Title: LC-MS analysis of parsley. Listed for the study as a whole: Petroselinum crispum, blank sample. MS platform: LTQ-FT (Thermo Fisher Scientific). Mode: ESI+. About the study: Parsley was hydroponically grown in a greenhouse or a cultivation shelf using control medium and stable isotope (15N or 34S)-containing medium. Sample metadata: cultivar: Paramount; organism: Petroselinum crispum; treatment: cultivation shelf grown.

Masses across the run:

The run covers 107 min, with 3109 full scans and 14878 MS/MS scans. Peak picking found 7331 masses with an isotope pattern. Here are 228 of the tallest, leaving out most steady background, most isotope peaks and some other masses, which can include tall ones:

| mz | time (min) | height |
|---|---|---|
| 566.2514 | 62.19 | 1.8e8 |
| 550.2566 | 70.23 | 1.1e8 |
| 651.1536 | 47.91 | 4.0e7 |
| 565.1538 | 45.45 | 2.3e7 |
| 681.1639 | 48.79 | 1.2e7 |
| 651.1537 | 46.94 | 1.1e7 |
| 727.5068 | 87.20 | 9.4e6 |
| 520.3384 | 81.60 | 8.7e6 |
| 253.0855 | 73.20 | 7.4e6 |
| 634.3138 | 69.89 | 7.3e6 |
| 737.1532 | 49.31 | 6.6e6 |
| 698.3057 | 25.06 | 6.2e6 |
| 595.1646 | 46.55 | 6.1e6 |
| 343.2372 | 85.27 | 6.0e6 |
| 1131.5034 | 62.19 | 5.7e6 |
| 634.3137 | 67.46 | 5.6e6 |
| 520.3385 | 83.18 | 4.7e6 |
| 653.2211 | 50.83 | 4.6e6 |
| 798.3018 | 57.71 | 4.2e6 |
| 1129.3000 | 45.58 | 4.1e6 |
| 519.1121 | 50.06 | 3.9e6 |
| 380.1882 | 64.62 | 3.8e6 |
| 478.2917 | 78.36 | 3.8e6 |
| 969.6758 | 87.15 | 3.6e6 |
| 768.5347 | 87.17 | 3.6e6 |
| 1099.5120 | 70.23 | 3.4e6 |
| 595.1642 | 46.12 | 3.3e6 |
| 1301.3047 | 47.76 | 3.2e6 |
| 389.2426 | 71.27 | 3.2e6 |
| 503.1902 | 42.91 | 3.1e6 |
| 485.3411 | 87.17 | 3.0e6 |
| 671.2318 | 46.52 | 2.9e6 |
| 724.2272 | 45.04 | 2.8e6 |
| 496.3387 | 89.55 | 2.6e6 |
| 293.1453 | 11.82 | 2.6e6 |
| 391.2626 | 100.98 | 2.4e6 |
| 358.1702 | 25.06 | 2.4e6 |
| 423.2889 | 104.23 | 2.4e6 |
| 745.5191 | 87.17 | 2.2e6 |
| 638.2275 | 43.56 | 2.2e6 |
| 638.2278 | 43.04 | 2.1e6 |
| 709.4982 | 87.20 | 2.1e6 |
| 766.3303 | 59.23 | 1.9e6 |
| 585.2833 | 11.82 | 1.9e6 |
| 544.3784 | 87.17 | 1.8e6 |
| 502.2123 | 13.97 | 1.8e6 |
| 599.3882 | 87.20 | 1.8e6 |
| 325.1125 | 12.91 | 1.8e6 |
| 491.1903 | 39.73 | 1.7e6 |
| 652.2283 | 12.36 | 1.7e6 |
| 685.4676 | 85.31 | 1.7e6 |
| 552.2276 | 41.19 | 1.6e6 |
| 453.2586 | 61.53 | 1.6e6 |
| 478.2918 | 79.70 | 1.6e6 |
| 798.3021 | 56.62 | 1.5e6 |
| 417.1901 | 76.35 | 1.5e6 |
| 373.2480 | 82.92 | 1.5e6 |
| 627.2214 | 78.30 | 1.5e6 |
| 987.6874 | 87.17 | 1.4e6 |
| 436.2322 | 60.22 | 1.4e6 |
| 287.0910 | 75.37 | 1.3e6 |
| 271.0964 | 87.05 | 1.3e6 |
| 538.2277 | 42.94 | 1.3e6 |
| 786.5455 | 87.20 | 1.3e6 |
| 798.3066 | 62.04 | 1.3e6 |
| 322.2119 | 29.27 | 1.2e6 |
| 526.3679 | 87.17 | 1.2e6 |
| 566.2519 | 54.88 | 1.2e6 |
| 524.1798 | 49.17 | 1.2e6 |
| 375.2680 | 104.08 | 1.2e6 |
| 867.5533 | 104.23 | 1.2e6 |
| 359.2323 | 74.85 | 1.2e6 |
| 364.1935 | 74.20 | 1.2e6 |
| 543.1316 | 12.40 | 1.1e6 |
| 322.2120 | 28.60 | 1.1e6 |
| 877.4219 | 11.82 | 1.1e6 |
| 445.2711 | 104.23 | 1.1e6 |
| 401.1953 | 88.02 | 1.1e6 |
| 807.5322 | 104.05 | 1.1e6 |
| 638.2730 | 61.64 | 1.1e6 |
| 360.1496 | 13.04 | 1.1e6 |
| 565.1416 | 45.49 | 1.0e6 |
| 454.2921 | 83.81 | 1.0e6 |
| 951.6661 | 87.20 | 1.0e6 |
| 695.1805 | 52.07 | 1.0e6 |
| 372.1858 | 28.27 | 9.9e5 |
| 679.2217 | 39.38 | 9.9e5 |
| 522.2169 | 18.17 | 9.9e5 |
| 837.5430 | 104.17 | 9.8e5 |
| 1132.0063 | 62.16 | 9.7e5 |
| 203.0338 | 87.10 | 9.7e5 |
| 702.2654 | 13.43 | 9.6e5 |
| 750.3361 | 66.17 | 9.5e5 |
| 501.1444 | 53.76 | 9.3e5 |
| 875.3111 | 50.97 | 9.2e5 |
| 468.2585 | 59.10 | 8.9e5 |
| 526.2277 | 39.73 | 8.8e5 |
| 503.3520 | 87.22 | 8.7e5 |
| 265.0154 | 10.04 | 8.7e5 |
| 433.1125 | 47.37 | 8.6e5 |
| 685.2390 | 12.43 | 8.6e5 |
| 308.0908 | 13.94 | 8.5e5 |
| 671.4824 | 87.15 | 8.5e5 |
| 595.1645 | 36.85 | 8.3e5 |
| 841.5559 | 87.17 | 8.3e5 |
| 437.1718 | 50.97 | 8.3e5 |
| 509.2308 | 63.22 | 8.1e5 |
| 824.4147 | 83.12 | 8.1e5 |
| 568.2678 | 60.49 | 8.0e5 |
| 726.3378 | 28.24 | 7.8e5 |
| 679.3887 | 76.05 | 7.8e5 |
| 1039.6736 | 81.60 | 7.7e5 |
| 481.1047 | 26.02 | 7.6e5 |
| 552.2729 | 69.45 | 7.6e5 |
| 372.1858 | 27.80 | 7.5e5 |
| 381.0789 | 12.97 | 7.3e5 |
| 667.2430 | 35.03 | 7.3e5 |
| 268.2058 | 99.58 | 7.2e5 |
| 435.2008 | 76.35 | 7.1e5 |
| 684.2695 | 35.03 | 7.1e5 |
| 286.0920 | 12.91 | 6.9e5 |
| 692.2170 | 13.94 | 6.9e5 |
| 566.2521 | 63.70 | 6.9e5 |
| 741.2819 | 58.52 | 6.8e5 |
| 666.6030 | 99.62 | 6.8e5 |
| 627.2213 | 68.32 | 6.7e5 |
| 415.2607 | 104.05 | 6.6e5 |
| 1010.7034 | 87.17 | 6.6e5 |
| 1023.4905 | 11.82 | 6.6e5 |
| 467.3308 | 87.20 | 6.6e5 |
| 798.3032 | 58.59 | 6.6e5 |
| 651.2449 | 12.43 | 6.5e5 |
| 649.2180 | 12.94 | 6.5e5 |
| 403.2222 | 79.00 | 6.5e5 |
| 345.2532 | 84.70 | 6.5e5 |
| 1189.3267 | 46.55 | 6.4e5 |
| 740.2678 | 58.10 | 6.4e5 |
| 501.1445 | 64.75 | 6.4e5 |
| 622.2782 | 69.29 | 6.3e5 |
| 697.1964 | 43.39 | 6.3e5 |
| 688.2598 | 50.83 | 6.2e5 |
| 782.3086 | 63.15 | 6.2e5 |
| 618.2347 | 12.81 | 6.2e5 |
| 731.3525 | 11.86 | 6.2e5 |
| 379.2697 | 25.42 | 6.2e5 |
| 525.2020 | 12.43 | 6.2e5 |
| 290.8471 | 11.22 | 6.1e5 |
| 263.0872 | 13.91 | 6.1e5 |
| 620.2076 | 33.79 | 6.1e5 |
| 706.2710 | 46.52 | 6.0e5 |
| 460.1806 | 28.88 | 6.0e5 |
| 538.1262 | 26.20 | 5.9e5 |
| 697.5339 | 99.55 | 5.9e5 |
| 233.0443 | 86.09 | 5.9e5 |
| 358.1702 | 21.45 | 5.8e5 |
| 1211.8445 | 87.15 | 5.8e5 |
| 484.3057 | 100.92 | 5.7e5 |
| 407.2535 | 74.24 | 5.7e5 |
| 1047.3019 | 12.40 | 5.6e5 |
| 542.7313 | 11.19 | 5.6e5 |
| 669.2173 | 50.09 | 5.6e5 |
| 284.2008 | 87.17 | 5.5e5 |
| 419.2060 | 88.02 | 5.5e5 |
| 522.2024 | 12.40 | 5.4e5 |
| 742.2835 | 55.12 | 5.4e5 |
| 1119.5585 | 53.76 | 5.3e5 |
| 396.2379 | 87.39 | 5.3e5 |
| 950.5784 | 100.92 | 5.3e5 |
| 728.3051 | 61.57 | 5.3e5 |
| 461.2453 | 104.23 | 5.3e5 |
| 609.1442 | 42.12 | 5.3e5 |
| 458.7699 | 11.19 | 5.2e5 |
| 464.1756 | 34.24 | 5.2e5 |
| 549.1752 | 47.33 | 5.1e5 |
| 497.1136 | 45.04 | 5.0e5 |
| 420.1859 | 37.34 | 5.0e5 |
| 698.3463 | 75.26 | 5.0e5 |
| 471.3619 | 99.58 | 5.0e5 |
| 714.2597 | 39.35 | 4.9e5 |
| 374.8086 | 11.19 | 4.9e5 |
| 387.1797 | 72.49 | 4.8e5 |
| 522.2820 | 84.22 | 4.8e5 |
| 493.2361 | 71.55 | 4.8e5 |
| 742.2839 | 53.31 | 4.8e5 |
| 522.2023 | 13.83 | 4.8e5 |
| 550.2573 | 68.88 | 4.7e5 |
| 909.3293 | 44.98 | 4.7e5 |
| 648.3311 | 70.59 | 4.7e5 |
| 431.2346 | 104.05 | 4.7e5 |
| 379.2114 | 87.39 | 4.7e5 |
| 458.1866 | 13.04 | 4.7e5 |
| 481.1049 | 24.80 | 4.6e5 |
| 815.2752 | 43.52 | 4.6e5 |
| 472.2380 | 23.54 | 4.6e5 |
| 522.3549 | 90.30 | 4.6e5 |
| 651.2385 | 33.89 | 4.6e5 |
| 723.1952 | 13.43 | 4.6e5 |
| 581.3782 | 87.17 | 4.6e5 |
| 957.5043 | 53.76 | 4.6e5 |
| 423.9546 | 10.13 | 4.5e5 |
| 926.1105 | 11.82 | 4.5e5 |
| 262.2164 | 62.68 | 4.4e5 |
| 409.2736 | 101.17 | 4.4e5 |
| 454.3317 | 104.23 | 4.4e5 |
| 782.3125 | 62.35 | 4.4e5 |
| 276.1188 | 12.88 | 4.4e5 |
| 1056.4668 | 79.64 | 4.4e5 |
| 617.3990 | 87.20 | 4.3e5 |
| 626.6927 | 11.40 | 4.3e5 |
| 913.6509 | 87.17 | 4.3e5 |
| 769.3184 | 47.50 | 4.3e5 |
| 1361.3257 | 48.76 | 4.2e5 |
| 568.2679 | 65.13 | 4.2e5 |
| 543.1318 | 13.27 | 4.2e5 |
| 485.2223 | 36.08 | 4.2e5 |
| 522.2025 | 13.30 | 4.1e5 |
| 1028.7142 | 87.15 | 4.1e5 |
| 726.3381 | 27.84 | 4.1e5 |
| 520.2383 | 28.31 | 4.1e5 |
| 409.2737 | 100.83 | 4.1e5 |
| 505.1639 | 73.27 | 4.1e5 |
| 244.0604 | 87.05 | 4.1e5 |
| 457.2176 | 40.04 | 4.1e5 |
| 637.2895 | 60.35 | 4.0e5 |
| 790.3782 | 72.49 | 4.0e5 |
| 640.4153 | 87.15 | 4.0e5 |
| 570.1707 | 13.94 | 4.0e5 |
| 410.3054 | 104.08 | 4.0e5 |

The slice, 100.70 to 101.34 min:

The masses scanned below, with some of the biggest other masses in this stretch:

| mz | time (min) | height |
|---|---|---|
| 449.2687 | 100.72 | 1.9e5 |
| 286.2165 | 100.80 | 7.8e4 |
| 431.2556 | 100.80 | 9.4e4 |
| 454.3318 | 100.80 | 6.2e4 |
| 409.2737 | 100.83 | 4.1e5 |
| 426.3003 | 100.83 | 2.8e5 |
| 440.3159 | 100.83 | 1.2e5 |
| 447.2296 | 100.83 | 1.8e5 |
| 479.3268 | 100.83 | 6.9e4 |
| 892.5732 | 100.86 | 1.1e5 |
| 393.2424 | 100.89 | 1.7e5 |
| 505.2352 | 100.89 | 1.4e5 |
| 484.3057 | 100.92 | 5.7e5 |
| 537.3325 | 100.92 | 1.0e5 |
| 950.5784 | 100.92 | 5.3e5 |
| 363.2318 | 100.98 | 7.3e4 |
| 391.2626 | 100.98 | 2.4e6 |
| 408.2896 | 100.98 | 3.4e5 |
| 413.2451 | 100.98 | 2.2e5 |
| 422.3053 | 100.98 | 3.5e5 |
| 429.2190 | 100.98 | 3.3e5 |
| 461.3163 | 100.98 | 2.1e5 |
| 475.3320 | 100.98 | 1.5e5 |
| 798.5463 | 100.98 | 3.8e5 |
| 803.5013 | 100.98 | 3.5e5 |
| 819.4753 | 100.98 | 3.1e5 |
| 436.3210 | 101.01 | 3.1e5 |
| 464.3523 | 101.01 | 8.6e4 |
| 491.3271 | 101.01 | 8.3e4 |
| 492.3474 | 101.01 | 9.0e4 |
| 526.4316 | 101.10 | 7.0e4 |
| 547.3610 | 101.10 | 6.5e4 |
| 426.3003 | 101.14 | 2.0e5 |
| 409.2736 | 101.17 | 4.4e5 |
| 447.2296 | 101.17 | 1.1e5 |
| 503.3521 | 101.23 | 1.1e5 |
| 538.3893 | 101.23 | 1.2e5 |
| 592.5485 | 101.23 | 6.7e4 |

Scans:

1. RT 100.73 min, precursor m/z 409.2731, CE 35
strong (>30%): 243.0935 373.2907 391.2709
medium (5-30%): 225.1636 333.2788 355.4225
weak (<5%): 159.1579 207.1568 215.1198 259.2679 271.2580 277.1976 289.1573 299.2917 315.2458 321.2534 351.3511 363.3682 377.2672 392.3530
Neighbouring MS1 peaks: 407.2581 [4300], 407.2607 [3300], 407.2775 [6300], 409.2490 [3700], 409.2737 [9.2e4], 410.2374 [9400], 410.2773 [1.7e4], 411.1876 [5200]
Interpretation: Best ion formula, uncertain: C27H37O3+. A better scan would help confirm this. Much of the strong signal is not assigned to this ion.

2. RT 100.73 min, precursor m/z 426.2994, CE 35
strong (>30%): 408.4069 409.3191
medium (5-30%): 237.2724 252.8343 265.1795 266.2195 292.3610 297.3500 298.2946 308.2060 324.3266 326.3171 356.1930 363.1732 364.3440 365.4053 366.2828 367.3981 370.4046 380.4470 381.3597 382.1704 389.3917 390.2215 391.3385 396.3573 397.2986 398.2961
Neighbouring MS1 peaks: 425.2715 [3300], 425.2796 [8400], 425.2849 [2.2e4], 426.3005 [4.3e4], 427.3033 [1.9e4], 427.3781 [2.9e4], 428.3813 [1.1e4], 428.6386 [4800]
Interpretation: Best ion formula, uncertain: C27H40NO3+. Another ion of the same compound would help confirm this. Much of the strong signal is not assigned to this ion.

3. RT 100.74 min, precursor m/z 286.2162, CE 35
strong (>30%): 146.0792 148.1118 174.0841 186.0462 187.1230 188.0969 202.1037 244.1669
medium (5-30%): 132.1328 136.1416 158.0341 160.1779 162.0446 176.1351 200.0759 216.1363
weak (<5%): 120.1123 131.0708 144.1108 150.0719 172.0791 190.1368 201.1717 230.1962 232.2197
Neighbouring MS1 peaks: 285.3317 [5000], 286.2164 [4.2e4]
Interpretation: Best ion formula, uncertain: C19H28NO+. A better scan would help confirm this. Much of the strong signal is not assigned to this ion.

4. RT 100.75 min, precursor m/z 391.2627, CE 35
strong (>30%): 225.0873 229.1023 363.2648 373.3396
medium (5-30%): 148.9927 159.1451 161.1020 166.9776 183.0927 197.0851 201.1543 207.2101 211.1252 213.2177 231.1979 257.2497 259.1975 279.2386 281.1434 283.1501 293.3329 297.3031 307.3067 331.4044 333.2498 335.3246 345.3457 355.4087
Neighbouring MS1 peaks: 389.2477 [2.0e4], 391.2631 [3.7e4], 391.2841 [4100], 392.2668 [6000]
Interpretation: Best ion formula, uncertain: C27H35O2+. Another ion of the same compound would help confirm this. Much of the strong signal is not assigned to this ion.

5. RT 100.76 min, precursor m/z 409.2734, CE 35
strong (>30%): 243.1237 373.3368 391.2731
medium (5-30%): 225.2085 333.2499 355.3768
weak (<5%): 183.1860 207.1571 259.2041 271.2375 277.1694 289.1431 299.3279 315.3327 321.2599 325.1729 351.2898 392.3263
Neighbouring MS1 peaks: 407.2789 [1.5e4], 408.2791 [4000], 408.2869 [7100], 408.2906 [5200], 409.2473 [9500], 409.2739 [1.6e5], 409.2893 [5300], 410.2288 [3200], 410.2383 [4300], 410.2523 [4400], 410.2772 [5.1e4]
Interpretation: Best ion formula, uncertain: C27H37O3+. A better scan would help confirm this. Much of the strong signal is not assigned to this ion.

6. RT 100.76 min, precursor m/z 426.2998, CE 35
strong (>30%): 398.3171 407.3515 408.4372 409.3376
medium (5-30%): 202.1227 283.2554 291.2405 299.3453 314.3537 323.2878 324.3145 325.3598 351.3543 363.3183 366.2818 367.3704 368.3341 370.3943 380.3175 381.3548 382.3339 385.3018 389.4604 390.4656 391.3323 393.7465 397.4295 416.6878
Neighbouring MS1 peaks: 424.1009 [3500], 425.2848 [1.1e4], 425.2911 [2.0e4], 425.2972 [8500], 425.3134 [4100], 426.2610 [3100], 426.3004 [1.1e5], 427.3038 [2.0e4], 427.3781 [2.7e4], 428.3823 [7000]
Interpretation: Best ion formula, uncertain: C27H40NO3+. Another ion of the same compound would help confirm this. Much of the strong signal is not assigned to this ion.

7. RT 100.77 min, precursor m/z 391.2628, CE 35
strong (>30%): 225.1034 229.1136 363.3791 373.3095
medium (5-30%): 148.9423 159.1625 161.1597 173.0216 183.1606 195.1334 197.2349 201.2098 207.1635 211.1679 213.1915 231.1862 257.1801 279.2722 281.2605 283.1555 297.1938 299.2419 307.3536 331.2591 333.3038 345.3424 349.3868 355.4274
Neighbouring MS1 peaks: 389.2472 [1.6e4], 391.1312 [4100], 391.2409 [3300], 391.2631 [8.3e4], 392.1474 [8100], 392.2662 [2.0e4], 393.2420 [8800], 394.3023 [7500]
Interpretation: Best ion formula, uncertain: C27H35O2+. Another ion of the same compound would help confirm this. Much of the strong signal is not assigned to this ion.

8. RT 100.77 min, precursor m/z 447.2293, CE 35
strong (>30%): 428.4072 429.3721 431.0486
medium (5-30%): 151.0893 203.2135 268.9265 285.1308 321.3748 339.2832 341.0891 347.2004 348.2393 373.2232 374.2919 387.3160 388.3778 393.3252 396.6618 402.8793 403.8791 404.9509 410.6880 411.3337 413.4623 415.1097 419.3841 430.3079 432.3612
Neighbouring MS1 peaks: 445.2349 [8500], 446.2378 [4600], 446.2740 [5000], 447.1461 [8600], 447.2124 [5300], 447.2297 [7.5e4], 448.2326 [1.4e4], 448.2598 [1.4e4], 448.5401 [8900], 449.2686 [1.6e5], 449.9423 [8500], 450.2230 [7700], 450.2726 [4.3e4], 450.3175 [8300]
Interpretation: Appears at about the same time as scan 1, and the two masses fit one molecule, C27H36O3, as [M+H]+ there and [M+K]+ here. So this ion is probably C27H36KO3+.

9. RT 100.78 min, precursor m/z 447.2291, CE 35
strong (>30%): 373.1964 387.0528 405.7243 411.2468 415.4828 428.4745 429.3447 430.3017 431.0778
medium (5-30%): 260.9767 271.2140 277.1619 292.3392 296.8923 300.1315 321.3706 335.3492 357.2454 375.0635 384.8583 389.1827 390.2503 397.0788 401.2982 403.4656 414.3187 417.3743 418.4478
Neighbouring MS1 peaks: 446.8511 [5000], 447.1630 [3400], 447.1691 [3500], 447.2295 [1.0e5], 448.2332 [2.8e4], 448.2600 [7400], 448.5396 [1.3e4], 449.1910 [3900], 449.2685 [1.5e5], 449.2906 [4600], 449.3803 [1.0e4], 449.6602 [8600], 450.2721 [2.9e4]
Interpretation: Elutes with scan 1, and together they fit one molecule, C27H36O3, as [M+H]+ there and [M+K]+ here. The ion is then C27H36KO3+.

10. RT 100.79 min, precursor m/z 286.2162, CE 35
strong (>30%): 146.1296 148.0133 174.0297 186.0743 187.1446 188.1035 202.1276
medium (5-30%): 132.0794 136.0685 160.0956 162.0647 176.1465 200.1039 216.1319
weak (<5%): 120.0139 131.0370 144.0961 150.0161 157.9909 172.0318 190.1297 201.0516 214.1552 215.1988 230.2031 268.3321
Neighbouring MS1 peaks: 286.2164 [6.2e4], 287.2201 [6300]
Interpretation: Best ion formula, uncertain: C19H28NO+. A better scan would help confirm this. Much of the strong signal is not assigned to this ion.

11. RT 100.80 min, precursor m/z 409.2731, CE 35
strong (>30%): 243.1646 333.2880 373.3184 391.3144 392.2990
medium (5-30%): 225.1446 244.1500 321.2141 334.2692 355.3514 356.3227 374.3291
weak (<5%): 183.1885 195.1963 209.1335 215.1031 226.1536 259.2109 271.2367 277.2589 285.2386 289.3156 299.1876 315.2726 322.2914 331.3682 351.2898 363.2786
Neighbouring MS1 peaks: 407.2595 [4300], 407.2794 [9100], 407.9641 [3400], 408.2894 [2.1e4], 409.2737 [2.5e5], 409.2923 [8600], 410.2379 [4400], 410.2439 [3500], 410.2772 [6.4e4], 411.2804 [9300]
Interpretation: Best ion formula, uncertain: C27H37O3+. A better scan would help confirm this. Much of the strong signal is not assigned to this ion.

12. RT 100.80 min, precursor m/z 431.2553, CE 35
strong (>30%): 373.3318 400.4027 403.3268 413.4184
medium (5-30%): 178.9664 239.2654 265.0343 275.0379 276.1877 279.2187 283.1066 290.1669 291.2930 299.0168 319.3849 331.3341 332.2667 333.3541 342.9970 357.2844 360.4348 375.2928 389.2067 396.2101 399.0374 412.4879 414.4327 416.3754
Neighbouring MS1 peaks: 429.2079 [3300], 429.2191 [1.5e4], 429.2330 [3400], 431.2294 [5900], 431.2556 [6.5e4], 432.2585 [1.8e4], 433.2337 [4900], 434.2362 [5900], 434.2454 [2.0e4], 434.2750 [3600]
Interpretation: Appears at about the same time as scan 1, and the two masses fit one molecule, C27H36O3, as [M+H]+ there and [M+Na]+ here. So this ion is probably C27H36NaO3+.

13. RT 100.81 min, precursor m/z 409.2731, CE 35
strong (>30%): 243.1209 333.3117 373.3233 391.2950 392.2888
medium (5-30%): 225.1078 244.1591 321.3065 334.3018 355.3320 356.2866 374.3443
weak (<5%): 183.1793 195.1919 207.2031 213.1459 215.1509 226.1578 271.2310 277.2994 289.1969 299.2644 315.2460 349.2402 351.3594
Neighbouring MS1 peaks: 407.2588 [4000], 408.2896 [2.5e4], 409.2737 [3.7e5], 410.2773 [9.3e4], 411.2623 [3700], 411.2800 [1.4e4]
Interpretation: Best ion formula, uncertain: C27H37O3+. A better scan would help confirm this. Much of the strong signal is not assigned to this ion.

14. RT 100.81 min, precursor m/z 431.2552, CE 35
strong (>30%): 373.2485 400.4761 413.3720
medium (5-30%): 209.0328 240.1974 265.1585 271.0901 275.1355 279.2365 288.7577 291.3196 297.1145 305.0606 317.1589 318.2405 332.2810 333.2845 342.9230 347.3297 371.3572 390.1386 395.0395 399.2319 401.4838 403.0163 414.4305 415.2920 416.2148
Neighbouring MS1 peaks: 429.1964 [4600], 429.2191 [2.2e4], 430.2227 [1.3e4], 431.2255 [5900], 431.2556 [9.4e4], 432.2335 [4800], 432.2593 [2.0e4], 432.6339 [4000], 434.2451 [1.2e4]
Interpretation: Appears at about the same time as scan 1, and together they fit one molecule, C27H36O3, as [M+H]+ there and [M+Na]+ here. That would make the ion C27H36NaO3+.

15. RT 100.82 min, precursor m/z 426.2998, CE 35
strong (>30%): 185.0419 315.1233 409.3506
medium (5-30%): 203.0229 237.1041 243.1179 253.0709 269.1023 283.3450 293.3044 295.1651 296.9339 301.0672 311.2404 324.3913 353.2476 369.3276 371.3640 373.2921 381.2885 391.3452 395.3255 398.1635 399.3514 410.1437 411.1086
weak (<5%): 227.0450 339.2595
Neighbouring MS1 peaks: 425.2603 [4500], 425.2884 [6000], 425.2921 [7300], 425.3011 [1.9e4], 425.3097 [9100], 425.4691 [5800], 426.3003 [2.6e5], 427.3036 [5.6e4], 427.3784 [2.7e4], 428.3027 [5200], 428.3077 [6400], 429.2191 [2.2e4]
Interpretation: Best ion formula, uncertain: C27H40NO3+. Another ion of the same compound would help confirm this. Much of the strong signal is not assigned to this ion.

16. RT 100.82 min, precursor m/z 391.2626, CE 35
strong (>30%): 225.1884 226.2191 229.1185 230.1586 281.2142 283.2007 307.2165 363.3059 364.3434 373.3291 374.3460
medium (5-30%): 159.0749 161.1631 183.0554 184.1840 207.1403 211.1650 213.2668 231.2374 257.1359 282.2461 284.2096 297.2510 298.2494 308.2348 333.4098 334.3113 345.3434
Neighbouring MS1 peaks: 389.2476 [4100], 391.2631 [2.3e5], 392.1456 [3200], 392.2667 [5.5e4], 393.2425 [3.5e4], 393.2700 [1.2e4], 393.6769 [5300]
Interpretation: Best ion formula, uncertain: C27H35O2+. Another ion of the same compound would help confirm this. Much of the strong signal is not assigned to this ion.

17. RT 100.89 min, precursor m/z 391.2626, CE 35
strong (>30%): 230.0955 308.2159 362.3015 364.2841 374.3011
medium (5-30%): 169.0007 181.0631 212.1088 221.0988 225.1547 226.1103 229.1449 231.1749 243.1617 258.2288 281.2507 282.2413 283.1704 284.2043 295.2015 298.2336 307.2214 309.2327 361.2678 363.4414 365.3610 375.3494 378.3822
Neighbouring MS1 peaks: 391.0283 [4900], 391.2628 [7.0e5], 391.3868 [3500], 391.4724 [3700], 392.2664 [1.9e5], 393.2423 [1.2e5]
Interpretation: Best ion formula, uncertain: C27H35O2+. Another ion of the same compound would help confirm this. Much of the strong signal is not assigned to this ion.

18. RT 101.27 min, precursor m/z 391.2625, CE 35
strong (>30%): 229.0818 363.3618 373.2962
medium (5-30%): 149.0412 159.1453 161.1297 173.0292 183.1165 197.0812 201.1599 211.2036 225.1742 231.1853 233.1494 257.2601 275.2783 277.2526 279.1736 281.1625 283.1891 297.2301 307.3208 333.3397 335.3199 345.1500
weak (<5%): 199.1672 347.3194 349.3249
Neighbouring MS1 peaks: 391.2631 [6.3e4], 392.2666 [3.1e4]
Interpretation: Best ion formula, uncertain: C27H35O2+. Another ion of the same compound would help confirm this. Much of the strong signal is not assigned to this ion.

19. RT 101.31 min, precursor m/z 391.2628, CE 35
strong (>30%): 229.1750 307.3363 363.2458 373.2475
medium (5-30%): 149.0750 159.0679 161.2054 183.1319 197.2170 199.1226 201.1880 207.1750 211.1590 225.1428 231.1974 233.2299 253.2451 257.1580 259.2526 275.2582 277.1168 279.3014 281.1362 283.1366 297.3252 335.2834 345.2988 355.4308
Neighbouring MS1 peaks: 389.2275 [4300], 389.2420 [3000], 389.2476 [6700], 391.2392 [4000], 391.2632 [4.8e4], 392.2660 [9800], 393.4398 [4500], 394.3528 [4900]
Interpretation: Best ion formula, uncertain: C27H35O2+. Another ion of the same compound would help confirm this. Much of the strong signal is not assigned to this ion.

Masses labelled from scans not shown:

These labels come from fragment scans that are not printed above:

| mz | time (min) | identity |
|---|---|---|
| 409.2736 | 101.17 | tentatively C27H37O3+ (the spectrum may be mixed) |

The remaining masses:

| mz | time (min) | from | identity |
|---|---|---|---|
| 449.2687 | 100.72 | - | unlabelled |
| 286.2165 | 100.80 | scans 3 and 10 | tentatively C19H28NO+ (the spectrum may be mixed) |
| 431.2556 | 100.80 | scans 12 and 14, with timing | probably [M+Na]+ of the molecule that gives 409.2737 (tentatively C27H36O3) |
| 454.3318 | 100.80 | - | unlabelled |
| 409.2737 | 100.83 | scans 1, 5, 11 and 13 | tentatively C27H37O3+ (the spectrum may be mixed), which with 431.2556 and 447.2296 fits [M+H]+ of C27H36O3 |
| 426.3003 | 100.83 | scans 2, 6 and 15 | tentatively C27H40NO3+ (the spectrum may be mixed) |
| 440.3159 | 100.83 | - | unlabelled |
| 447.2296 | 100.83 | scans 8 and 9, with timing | probably [M+K]+ of the molecule that gives 409.2737 (tentatively C27H36O3) |
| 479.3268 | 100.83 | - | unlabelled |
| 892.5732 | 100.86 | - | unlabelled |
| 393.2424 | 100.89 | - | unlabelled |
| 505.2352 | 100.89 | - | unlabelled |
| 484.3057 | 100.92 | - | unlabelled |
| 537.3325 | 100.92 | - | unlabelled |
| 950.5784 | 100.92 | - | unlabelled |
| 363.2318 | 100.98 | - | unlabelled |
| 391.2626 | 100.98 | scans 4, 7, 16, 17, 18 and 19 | tentatively C27H35O2+ (the spectrum may be mixed), which with 413.2451, 408.2896, 429.2190, 803.5013, 798.5463 and 819.4753 fits [M+H]+ of C27H34O2 |
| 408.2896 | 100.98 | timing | probably [M+NH4]+ of the molecule that gives 391.2626 (tentatively C27H34O2) |
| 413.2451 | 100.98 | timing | probably [M+Na]+ of the molecule that gives 391.2626 (tentatively C27H34O2) |
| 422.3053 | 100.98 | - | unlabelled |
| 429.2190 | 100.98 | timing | probably [M+K]+ of the molecule that gives 391.2626 (tentatively C27H34O2) |
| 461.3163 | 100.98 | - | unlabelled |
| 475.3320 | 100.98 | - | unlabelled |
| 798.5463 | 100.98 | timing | probably [2M+NH4]+ of the molecule that gives 391.2626 (tentatively C27H34O2) |
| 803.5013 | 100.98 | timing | probably [2M+Na]+ of the molecule that gives 391.2626 (tentatively C27H34O2) |
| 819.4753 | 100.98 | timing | probably [2M+K]+ of the molecule that gives 391.2626 (tentatively C27H34O2) |
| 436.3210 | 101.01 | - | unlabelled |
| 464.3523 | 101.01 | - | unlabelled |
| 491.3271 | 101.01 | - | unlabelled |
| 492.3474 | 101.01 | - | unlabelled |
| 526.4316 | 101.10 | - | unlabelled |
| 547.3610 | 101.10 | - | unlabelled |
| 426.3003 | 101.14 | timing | probably [M+NH4]+ of the molecule that gives 409.2736 (tentatively C27H36O3) |
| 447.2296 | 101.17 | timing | probably [M+K]+ of the molecule that gives 409.2736 (tentatively C27H36O3) |
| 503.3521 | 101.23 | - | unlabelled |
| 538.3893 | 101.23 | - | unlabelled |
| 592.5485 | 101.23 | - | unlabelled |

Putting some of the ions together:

- At 100.83 min, 3 masses probably come from one molecule, C27H36O3: 409.2737 [M+H]+, 431.2556 [M+Na]+ and 447.2296 [M+K]+.
- At 100.98 min, 7 masses probably come from one molecule, C27H34O2: 391.2626 [M+H]+, 413.2451 [M+Na]+, 408.2896 [M+NH4]+, 429.2190 [M+K]+, 803.5013 [2M+Na]+, 798.5463 [2M+NH4]+ and 819.4753 [2M+K]+.
- At 101.17 min, 3 masses probably come from one molecule, C27H36O3: 409.2736 [M+H]+, 426.3003 [M+NH4]+ and 447.2296 [M+K]+.